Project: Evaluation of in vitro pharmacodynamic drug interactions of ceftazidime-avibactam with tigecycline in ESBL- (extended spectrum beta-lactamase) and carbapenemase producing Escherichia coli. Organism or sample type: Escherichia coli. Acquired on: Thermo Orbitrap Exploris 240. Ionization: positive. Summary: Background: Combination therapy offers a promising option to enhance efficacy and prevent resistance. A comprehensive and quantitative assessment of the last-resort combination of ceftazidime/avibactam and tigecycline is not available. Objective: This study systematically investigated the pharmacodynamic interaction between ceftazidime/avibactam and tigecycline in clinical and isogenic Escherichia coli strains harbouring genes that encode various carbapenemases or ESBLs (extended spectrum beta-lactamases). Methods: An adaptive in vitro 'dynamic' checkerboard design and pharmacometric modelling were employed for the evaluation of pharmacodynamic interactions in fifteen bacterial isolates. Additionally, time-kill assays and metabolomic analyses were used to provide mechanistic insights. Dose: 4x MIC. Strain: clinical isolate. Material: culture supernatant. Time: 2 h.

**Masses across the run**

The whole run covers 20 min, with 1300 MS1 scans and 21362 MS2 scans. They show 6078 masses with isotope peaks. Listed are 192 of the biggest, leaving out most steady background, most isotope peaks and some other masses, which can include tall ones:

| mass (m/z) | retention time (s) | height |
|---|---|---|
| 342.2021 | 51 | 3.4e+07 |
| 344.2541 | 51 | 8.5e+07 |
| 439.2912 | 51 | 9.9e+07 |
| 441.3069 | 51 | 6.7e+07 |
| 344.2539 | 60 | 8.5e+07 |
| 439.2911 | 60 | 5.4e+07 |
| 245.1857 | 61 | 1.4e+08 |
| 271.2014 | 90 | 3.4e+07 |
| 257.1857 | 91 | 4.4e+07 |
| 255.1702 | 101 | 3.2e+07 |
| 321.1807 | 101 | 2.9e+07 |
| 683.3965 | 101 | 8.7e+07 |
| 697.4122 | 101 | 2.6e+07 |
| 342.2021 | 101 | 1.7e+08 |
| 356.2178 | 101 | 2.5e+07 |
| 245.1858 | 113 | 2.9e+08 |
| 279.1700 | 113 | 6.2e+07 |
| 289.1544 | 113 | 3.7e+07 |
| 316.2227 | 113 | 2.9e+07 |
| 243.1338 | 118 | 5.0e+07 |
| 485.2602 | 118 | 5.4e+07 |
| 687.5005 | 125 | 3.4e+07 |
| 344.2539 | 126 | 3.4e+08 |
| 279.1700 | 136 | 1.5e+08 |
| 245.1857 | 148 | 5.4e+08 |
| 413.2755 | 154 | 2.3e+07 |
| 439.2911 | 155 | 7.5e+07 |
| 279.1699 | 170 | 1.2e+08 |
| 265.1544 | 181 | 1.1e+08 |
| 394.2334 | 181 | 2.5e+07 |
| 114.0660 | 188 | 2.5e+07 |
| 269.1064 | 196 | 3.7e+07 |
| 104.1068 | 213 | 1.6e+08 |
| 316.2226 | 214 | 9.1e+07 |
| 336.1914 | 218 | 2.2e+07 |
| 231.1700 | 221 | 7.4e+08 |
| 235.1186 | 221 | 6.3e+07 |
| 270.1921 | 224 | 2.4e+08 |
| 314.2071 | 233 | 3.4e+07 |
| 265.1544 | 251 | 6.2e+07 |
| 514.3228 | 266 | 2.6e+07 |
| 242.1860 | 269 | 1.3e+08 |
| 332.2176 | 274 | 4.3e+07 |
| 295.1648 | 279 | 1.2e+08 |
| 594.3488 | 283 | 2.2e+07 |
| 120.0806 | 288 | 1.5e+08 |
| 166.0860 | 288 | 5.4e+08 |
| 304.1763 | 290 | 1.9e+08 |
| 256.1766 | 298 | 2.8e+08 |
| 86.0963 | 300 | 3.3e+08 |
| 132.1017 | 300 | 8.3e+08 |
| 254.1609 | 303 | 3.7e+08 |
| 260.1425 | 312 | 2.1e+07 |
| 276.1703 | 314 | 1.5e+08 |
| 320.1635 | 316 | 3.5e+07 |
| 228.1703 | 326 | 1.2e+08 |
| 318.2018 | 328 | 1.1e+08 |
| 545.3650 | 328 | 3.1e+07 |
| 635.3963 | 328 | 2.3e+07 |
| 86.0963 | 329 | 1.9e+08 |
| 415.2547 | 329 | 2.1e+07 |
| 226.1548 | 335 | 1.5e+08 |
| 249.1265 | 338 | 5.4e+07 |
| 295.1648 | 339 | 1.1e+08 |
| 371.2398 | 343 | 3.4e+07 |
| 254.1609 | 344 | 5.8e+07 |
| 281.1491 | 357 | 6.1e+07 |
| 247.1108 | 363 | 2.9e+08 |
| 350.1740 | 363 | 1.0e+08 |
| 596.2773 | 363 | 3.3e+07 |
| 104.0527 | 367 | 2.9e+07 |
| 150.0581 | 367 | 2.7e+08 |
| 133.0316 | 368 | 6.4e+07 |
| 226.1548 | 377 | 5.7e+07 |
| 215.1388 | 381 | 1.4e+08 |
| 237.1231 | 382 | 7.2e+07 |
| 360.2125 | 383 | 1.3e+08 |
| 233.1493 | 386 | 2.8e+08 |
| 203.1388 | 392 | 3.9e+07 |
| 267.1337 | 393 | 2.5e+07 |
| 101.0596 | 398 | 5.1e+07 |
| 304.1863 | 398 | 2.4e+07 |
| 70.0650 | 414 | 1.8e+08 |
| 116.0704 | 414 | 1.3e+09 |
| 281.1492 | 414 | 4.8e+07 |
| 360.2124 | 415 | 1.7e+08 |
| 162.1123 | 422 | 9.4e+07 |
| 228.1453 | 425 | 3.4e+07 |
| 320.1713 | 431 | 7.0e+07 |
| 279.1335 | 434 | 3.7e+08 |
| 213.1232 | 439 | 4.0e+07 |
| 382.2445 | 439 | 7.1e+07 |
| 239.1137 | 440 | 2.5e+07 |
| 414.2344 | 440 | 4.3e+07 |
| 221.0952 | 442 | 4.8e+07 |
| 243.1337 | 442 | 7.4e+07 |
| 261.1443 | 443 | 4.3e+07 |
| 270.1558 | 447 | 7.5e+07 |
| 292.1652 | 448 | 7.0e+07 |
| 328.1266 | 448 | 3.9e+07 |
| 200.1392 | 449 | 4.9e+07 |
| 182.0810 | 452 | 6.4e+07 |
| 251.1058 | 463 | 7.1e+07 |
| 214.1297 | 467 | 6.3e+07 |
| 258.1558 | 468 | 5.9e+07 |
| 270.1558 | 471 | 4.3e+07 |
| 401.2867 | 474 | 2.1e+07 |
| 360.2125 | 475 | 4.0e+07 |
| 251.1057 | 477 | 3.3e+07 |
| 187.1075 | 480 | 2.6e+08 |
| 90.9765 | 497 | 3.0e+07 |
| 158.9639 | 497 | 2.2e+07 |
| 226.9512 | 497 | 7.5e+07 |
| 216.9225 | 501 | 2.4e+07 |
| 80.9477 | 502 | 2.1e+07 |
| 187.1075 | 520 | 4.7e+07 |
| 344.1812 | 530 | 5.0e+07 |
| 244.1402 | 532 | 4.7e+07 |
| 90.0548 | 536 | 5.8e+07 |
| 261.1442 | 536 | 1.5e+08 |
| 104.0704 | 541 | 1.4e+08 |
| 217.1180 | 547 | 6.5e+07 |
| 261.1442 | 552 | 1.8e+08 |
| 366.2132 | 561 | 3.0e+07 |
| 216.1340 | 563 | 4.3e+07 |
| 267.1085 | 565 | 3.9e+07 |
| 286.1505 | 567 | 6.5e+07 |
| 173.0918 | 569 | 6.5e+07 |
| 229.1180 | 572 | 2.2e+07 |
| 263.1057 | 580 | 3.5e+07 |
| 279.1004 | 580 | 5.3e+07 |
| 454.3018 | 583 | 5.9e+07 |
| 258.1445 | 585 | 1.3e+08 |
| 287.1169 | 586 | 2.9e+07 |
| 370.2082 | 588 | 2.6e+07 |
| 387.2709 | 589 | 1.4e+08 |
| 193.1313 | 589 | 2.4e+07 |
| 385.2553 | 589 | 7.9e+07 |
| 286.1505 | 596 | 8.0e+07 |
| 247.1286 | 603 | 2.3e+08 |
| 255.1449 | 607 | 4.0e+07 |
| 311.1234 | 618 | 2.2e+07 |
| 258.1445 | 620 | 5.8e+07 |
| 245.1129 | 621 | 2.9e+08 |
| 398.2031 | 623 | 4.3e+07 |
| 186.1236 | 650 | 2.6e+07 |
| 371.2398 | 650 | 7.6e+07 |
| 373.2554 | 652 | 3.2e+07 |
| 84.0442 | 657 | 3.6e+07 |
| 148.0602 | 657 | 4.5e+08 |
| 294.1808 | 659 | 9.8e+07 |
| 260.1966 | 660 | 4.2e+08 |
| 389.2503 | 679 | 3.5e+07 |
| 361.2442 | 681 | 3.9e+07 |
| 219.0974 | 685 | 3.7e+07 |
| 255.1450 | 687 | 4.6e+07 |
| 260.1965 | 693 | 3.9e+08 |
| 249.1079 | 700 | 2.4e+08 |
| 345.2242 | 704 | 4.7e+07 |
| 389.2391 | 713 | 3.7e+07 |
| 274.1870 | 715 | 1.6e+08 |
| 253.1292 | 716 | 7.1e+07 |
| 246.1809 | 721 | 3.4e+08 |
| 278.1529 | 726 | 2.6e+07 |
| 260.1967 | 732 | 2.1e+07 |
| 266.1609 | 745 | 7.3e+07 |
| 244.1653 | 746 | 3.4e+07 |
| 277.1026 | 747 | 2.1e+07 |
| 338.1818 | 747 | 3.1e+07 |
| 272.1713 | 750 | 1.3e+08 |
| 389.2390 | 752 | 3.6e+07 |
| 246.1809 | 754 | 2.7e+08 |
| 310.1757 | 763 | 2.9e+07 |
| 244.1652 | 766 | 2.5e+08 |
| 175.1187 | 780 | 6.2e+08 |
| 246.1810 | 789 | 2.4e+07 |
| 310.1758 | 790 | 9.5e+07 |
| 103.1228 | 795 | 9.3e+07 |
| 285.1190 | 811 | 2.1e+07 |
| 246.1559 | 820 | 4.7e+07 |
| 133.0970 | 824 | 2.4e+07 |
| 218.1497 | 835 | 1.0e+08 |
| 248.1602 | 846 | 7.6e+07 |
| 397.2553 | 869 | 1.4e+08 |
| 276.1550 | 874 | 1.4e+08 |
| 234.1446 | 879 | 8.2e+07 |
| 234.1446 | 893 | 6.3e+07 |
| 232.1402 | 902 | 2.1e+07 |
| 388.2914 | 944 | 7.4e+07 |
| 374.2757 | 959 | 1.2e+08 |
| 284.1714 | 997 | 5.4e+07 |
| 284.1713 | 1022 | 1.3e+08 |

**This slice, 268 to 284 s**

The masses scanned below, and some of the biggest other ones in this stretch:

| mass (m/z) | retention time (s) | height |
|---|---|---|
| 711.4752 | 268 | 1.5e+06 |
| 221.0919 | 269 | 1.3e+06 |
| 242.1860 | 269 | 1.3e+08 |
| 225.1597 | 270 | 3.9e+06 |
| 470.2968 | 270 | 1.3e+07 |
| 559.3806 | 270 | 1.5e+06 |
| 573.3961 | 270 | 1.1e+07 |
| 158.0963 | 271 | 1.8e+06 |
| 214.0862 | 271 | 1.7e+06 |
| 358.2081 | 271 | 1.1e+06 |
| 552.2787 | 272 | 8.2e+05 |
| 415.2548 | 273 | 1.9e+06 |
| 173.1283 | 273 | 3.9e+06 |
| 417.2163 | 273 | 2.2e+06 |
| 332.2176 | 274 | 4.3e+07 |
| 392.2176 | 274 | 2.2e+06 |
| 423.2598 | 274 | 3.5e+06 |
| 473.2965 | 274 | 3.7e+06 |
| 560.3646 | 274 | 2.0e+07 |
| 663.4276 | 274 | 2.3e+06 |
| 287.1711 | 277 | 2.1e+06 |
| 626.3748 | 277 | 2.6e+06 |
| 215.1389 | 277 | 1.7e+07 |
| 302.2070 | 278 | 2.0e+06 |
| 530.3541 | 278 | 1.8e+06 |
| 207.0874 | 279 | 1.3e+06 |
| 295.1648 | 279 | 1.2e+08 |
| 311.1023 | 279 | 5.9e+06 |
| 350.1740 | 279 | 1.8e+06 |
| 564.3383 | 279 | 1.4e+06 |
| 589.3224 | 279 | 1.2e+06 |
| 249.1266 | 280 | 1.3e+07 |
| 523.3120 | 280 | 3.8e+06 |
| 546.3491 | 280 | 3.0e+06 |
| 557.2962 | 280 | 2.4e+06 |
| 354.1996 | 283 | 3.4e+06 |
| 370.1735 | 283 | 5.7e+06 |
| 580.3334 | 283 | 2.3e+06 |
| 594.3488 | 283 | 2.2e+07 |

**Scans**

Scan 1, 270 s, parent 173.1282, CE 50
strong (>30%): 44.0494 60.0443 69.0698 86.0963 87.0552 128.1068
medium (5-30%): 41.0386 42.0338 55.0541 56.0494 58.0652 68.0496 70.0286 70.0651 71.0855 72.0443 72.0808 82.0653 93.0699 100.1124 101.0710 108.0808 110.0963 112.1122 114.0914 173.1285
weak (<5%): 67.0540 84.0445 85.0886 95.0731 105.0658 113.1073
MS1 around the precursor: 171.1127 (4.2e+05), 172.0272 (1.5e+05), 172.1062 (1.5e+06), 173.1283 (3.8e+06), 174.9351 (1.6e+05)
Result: Ion formula C8H17N2O2+; adduct and structure open.
Peak formulas, by exact mass:
173.1285 precursor
128.1068 C7H14NO+
114.0914 C6H12NO+
113.1073 C6H13N2+
112.1122 C7H14N+
110.0963 C7H12N+
108.0808 C7H10N+
101.0710 C4H9N2O+
100.1124 C6H14N+
93.0699 C7H9+
87.0552 C3H7N2O+
86.0963 C5H12N+
84.0445 C4H6NO+
82.0653 C5H8N+
72.0808 C4H10N+
72.0443 C3H6NO+
71.0855 C5H11+
70.0651 C4H8N+
70.0286 C3H4NO+
69.0698 C5H9+
68.0496 C4H6N+
60.0443 C2H6NO+
58.0652 C3H8N+
56.0494 C3H6N+
55.0541 C4H7+
44.0494 C2H6N+
42.0338 C2H4N+
41.0386 C3H5+

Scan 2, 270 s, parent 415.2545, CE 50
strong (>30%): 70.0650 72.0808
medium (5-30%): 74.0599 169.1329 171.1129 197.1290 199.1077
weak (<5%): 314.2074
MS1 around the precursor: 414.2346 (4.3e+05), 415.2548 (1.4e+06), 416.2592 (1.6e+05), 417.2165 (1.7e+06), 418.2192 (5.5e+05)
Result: C19H35N4O6+; most likely C19H34N4O6 as [M+H]+. No structure assigned. Likely class: Polypeptides.
Ranked candidates for C19H34N4O6 [M+H]+:
CC(C)C(NC(=O)C(NC(=O)C1CCCN1C(=O)C(N)C(C)O)C(C)C)C(=O)O (in silico), p=0.21
not listed, p=0.79
Peak formulas, by exact mass:
314.2074 C15H28N3O4+
199.1077 C9H15N2O3+
197.1290 C10H17N2O2+
171.1129 C8H15N2O2+
169.1329 C9H17N2O+
74.0599 C3H8NO+
72.0808 C4H10N+
70.0650 C4H8N+

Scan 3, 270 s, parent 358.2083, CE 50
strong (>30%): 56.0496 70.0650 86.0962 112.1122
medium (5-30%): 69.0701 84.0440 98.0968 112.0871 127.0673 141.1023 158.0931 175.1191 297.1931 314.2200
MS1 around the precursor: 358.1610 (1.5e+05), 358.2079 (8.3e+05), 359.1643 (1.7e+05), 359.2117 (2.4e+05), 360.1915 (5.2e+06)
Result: C15H28N5O5+; most likely C15H27N5O5 as [M+H]+. No structure assigned.
Peak formulas, by exact mass:
175.1191 C6H15N4O2+
158.0931 C6H12N3O2+
141.1023 C7H13N2O+
112.1122 C7H14N+
112.0871 C5H10N3+
98.0968 C6H12N+
86.0962 C5H12N+
84.0440 C4H6NO+
70.0650 C4H8N+
69.0701 C5H9+
56.0496 C3H6N+

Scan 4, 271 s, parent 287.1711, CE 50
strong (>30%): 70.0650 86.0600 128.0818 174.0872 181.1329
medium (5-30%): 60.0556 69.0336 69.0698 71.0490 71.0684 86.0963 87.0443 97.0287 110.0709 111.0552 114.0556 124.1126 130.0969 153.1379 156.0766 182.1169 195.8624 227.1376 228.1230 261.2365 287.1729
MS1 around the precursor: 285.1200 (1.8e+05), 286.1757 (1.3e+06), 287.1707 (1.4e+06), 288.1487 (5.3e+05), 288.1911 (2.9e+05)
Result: C12H23N4O4+; most likely C12H22N4O4 as [M+H]+. No structure assigned. Likely class: Carboxylic acids and derivatives.
Peak formulas, by exact mass:
287.1729 precursor
228.1230 C11H18NO4+
182.1169 C10H16NO2+
181.1329 C10H17N2O+
174.0872 C6H12N3O3+
156.0766 C6H10N3O2+
153.1379 C9H17N2+
130.0969 C5H12N3O+
128.0818 C5H10N3O+
124.1126 C8H14N+
114.0556 C5H8NO2+
111.0552 C5H7N2O+
110.0709 C5H8N3+
97.0287 C5H5O2+
87.0443 C4H7O2+
86.0963 C5H12N+
86.0600 C4H8NO+
71.0490 C4H7O+
70.0650 C4H8N+
69.0698 C5H9+
69.0336 C4H5O+

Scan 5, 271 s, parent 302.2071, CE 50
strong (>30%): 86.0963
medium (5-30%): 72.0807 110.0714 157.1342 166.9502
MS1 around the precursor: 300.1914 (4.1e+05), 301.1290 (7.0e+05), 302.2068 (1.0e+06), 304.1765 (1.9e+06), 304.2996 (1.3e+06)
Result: C14H28N3O4+; most likely C14H27N3O4 as [M+H]+. No structure assigned.
Peak formulas, by exact mass:
157.1342 C8H17N2O+
110.0714 C5H8N3+
86.0963 C5H12N+
72.0807 C4H10N+

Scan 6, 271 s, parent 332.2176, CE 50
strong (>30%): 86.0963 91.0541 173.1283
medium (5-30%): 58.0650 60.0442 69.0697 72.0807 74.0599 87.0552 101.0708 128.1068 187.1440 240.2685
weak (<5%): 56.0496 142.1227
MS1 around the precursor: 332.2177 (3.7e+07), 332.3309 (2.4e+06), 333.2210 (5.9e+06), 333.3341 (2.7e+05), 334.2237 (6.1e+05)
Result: C15H30N3O5+; most likely C15H29N3O5 as [M+H]+. No structure assigned. Likely class: Carboxylic acids and derivatives.
Peak formulas, by exact mass:
187.1440 C9H19N2O2+
173.1283 C8H17N2O2+
128.1068 C7H14NO+
101.0708 C4H9N2O+
91.0541 C7H7+
87.0552 C3H7N2O+
86.0963 C5H12N+
74.0599 C3H8NO+
72.0807 C4H10N+
69.0697 C5H9+
60.0442 C2H6NO+
58.0650 C3H8N+
56.0496 C3H6N+

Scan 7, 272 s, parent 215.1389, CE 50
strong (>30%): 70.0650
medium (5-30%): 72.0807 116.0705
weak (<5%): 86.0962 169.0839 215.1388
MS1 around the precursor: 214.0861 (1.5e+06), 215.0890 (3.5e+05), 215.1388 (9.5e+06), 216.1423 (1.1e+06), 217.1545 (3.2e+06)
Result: [M+H]+ of H-Pro-Val-OH (C10H18N2O3); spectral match. CC(C)C(NC(=O)C1CCCN1)C(=O)O. Compound class: Carboxylic acids and derivatives.
Peak formulas, by exact mass:
215.1388 precursor
116.0705 C5H10NO2+ (*NC(C(=O)O)C(C)C)
86.0962 C5H12N+
72.0807 C4H10N+ valine immonium
70.0650 C4H8N+ pyrrolinium (proline/pyrrolidine immonium)

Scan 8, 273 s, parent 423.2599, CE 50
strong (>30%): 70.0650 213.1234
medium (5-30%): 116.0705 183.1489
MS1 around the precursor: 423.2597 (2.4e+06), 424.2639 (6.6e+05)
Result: C21H35N4O5+; most likely C21H34N4O5 as [M+H]+. No structure assigned. Likely class: Polypeptides.
Ranked candidates for C21H34N4O5 [M+H]+:
CC(C)CC(NC(=O)C1CCCN1)C(=O)N1CCCC1C(=O)N1CCCC1C(=O)O (in silico), p=0.07
CCC(C)C(NC(=O)C1CCCN1)C(=O)N1CCCC1C(=O)N1CCCC1C(=O)O (in silico), p=0.06
not listed, p=0.87
Peak formulas, by exact mass:
213.1234 C10H17N2O3+
183.1489 C10H19N2O+
116.0705 C5H10NO2+
70.0650 C4H8N+

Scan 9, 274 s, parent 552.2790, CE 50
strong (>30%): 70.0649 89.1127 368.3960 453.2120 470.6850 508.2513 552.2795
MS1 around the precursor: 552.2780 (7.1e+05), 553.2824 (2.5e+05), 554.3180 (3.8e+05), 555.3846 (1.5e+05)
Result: C24H43KN5O7+; most likely C24H43N5O7 as [M+K]+. No structure assigned. Likely class: Polypeptides. This ion alone may not settle the call.
Peak formulas, by exact mass:
552.2795 precursor
508.2513 C22H39KN5O6+
70.0649 C4H8N+

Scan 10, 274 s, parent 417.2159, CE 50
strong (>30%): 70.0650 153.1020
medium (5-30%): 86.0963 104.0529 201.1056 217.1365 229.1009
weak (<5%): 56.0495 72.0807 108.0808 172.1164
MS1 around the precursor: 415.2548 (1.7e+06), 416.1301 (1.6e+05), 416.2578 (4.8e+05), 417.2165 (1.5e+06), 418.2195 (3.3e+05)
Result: C18H33N4O5S+; most likely C18H32N4O5S as [M+H]+. No structure assigned. Likely class: Polypeptides.
Peak formulas, by exact mass:
217.1365 C10H21N2OS+
201.1056 C9H17N2OS+
153.1020 C8H13N2O+
104.0529 C4H10NS+
86.0963 C5H12N+
70.0650 C4H8N+
56.0495 C3H6N+

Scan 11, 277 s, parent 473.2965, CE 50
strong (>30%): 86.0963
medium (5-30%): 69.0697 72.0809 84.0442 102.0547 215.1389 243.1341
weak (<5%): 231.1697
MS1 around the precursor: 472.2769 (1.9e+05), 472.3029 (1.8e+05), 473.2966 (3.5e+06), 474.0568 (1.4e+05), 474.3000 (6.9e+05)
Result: Ion formula C22H41N4O7+; adduct and structure open.
Peak formulas, by exact mass:
243.1341 C11H19N2O4+
231.1697 C11H23N2O3+
215.1389 C10H19N2O3+
102.0547 C4H8NO2+
86.0963 C5H12N+
84.0442 C4H6NO+
72.0809 C4H10N+
69.0697 C5H9+

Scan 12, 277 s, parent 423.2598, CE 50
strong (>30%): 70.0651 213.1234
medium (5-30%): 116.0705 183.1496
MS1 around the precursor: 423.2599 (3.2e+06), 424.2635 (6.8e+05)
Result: C21H35N4O5+; most likely C21H34N4O5 as [M+H]+. No structure assigned. Likely class: Polypeptides.
Ranked candidates for C21H34N4O5 [M+H]+:
CC(C)CC(NC(=O)C1CCCN1)C(=O)N1CCCC1C(=O)N1CCCC1C(=O)O (in silico), p=0.07
CCC(C)C(NC(=O)C1CCCN1)C(=O)N1CCCC1C(=O)N1CCCC1C(=O)O (in silico), p=0.06
not listed, p=0.87
Peak formulas, by exact mass:
213.1234 C10H17N2O3+
183.1496 C10H19N2O+
116.0705 C5H10NO2+
70.0651 C4H8N+

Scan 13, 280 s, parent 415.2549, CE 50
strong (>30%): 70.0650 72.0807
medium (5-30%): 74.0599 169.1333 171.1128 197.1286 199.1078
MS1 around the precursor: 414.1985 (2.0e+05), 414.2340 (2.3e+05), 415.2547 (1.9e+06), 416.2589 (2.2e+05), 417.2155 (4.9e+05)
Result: C19H35N4O6+; most likely C19H34N4O6 as [M+H]+. No structure assigned. Likely class: Polypeptides.
Ranked candidates for C19H34N4O6 [M+H]+:
CC(C)C(NC(=O)C(NC(=O)C1CCCN1C(=O)C(N)C(C)O)C(C)C)C(=O)O (in silico), p=0.21
not listed, p=0.79
Peak formulas, by exact mass:
199.1078 C9H15N2O3+
197.1286 C10H17N2O2+
171.1128 C8H15N2O2+
169.1333 C9H17N2O+
74.0599 C3H8NO+
72.0807 C4H10N+
70.0650 C4H8N+

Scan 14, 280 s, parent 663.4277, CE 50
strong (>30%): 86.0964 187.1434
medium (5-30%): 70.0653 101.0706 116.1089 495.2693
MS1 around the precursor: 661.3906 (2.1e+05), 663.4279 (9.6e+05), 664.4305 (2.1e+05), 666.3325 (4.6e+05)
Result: Comes out with scan 6, and the two masses fit one molecule, C15H29N3O5, as [M+H]+ there and [2M+H]+ here. That would make the ion C30H59N6O10+.
Peak formulas, by exact mass:
187.1434 C9H19N2O2+
101.0706 C4H9N2O+
86.0964 C5H12N+
70.0653 C4H8N+

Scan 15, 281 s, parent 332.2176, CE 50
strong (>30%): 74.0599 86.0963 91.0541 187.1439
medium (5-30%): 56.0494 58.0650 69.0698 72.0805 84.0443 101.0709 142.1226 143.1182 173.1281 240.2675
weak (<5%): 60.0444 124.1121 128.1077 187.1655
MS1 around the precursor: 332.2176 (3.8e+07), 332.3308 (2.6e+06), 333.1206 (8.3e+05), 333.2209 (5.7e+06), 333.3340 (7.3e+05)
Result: C15H30N3O5+; most likely C15H29N3O5 as [M+H]+. No structure assigned. Likely class: Carboxylic acids and derivatives.
Peak formulas, by exact mass:
187.1439 C9H19N2O2+
173.1281 C8H17N2O2+
143.1182 C7H15N2O+
142.1226 C8H16NO+
101.0709 C4H9N2O+
91.0541 C7H7+
86.0963 C5H12N+
84.0443 C4H6NO+
74.0599 C3H8NO+
72.0805 C4H10N+
69.0698 C5H9+
60.0444 C2H6NO+
58.0650 C3H8N+
56.0494 C3H6N+

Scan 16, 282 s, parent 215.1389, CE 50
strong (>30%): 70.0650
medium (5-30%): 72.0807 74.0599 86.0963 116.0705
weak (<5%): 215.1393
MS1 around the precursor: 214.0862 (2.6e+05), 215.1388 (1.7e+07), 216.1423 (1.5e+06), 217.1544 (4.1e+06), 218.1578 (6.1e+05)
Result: Level 2: H-Pro-Val-OH | C10H18N2O3 | [M+H]+ | C(C)(C)C(NC(=O)C1CCCN1)C(=O)O. Compound class: Organic acids and derivatives > Carboxylic acids and derivatives.
Peak formulas, by exact mass:
215.1393 precursor
116.0705 C5H10NO2+ (*NC(C(=O)O)C(C)C)
86.0963 C5H12N+
74.0599 C3H8NO+
72.0807 C4H10N+ valine immonium
70.0650 C4H8N+ pyrrolinium (proline/pyrrolidine immonium)

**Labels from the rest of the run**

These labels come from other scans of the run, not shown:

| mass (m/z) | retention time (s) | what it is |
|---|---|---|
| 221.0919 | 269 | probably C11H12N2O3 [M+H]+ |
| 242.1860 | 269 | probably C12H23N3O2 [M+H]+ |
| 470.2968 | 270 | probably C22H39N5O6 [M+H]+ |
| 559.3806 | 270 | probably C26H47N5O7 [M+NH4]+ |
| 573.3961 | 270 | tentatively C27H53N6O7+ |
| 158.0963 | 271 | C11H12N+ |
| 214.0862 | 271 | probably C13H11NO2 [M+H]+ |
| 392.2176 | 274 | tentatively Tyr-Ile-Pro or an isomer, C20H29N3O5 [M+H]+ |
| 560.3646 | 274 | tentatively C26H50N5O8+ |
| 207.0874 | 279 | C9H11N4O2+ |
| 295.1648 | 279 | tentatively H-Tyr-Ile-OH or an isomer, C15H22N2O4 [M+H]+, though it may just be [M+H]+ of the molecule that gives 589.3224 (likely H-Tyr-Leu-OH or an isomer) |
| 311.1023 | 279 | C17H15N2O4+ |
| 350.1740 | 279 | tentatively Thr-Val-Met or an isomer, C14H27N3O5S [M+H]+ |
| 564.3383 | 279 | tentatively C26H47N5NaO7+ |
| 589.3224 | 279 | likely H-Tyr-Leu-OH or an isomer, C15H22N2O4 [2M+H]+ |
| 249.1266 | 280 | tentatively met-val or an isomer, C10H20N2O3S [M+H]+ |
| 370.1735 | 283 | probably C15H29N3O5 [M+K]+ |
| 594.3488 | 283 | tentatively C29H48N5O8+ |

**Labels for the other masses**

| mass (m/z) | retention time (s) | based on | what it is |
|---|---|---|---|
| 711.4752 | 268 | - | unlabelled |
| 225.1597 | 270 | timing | probably [M+H-NH3]+ of the molecule that gives 242.1860 (C12H23N3O2) |
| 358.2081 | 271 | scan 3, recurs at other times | probably C15H27N5O5 [M+H]+ (perhaps background, or a peak's tail) |
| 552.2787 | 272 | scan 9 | probably C24H43N5O7 [M+K]+ |
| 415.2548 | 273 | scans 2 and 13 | probably C19H34N4O6 [M+H]+ |
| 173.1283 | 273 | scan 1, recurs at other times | C8H17N2O2+ (perhaps background, or a peak's tail) |
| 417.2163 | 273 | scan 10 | probably C18H32N4O5S [M+H]+ |
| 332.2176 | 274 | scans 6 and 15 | probably C15H29N3O5 [M+H]+ |
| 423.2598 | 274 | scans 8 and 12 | probably C21H34N4O5 [M+H]+ |
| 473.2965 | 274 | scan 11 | C22H41N4O7+ |
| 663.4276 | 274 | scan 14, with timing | probably [2M+H]+ of the molecule that gives 332.2176 (C15H29N3O5) |
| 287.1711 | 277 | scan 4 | probably C12H22N4O4 [M+H]+ |
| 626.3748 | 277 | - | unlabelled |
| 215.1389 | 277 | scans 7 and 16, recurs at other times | putatively H-Pro-Val-OH, C10H18N2O3 [M+H]+ (perhaps background, or a peak's tail) |
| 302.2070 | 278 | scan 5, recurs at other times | probably C14H27N3O4 [M+H]+ (perhaps background, or a peak's tail) |
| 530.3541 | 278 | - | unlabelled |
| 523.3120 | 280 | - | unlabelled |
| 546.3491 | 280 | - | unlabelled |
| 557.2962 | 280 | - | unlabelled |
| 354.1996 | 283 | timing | probably [M+Na]+ of the molecule that gives 370.1735 (C15H29N3O5) |
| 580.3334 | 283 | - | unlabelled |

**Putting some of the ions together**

- At 269 s, 2 masses probably come from one molecule, C12H23N3O2: 242.1860 [M+H]+ and 225.1597 [M+H-NH3]+.
- At 274 s, 2 masses probably come from one molecule, C15H29N3O5: 332.2176 [M+H]+ and 663.4276 [2M+H]+.
- At 283 s, 2 masses probably come from one molecule, C15H29N3O5: 370.1735 [M+K]+ and 354.1996 [M+Na]+.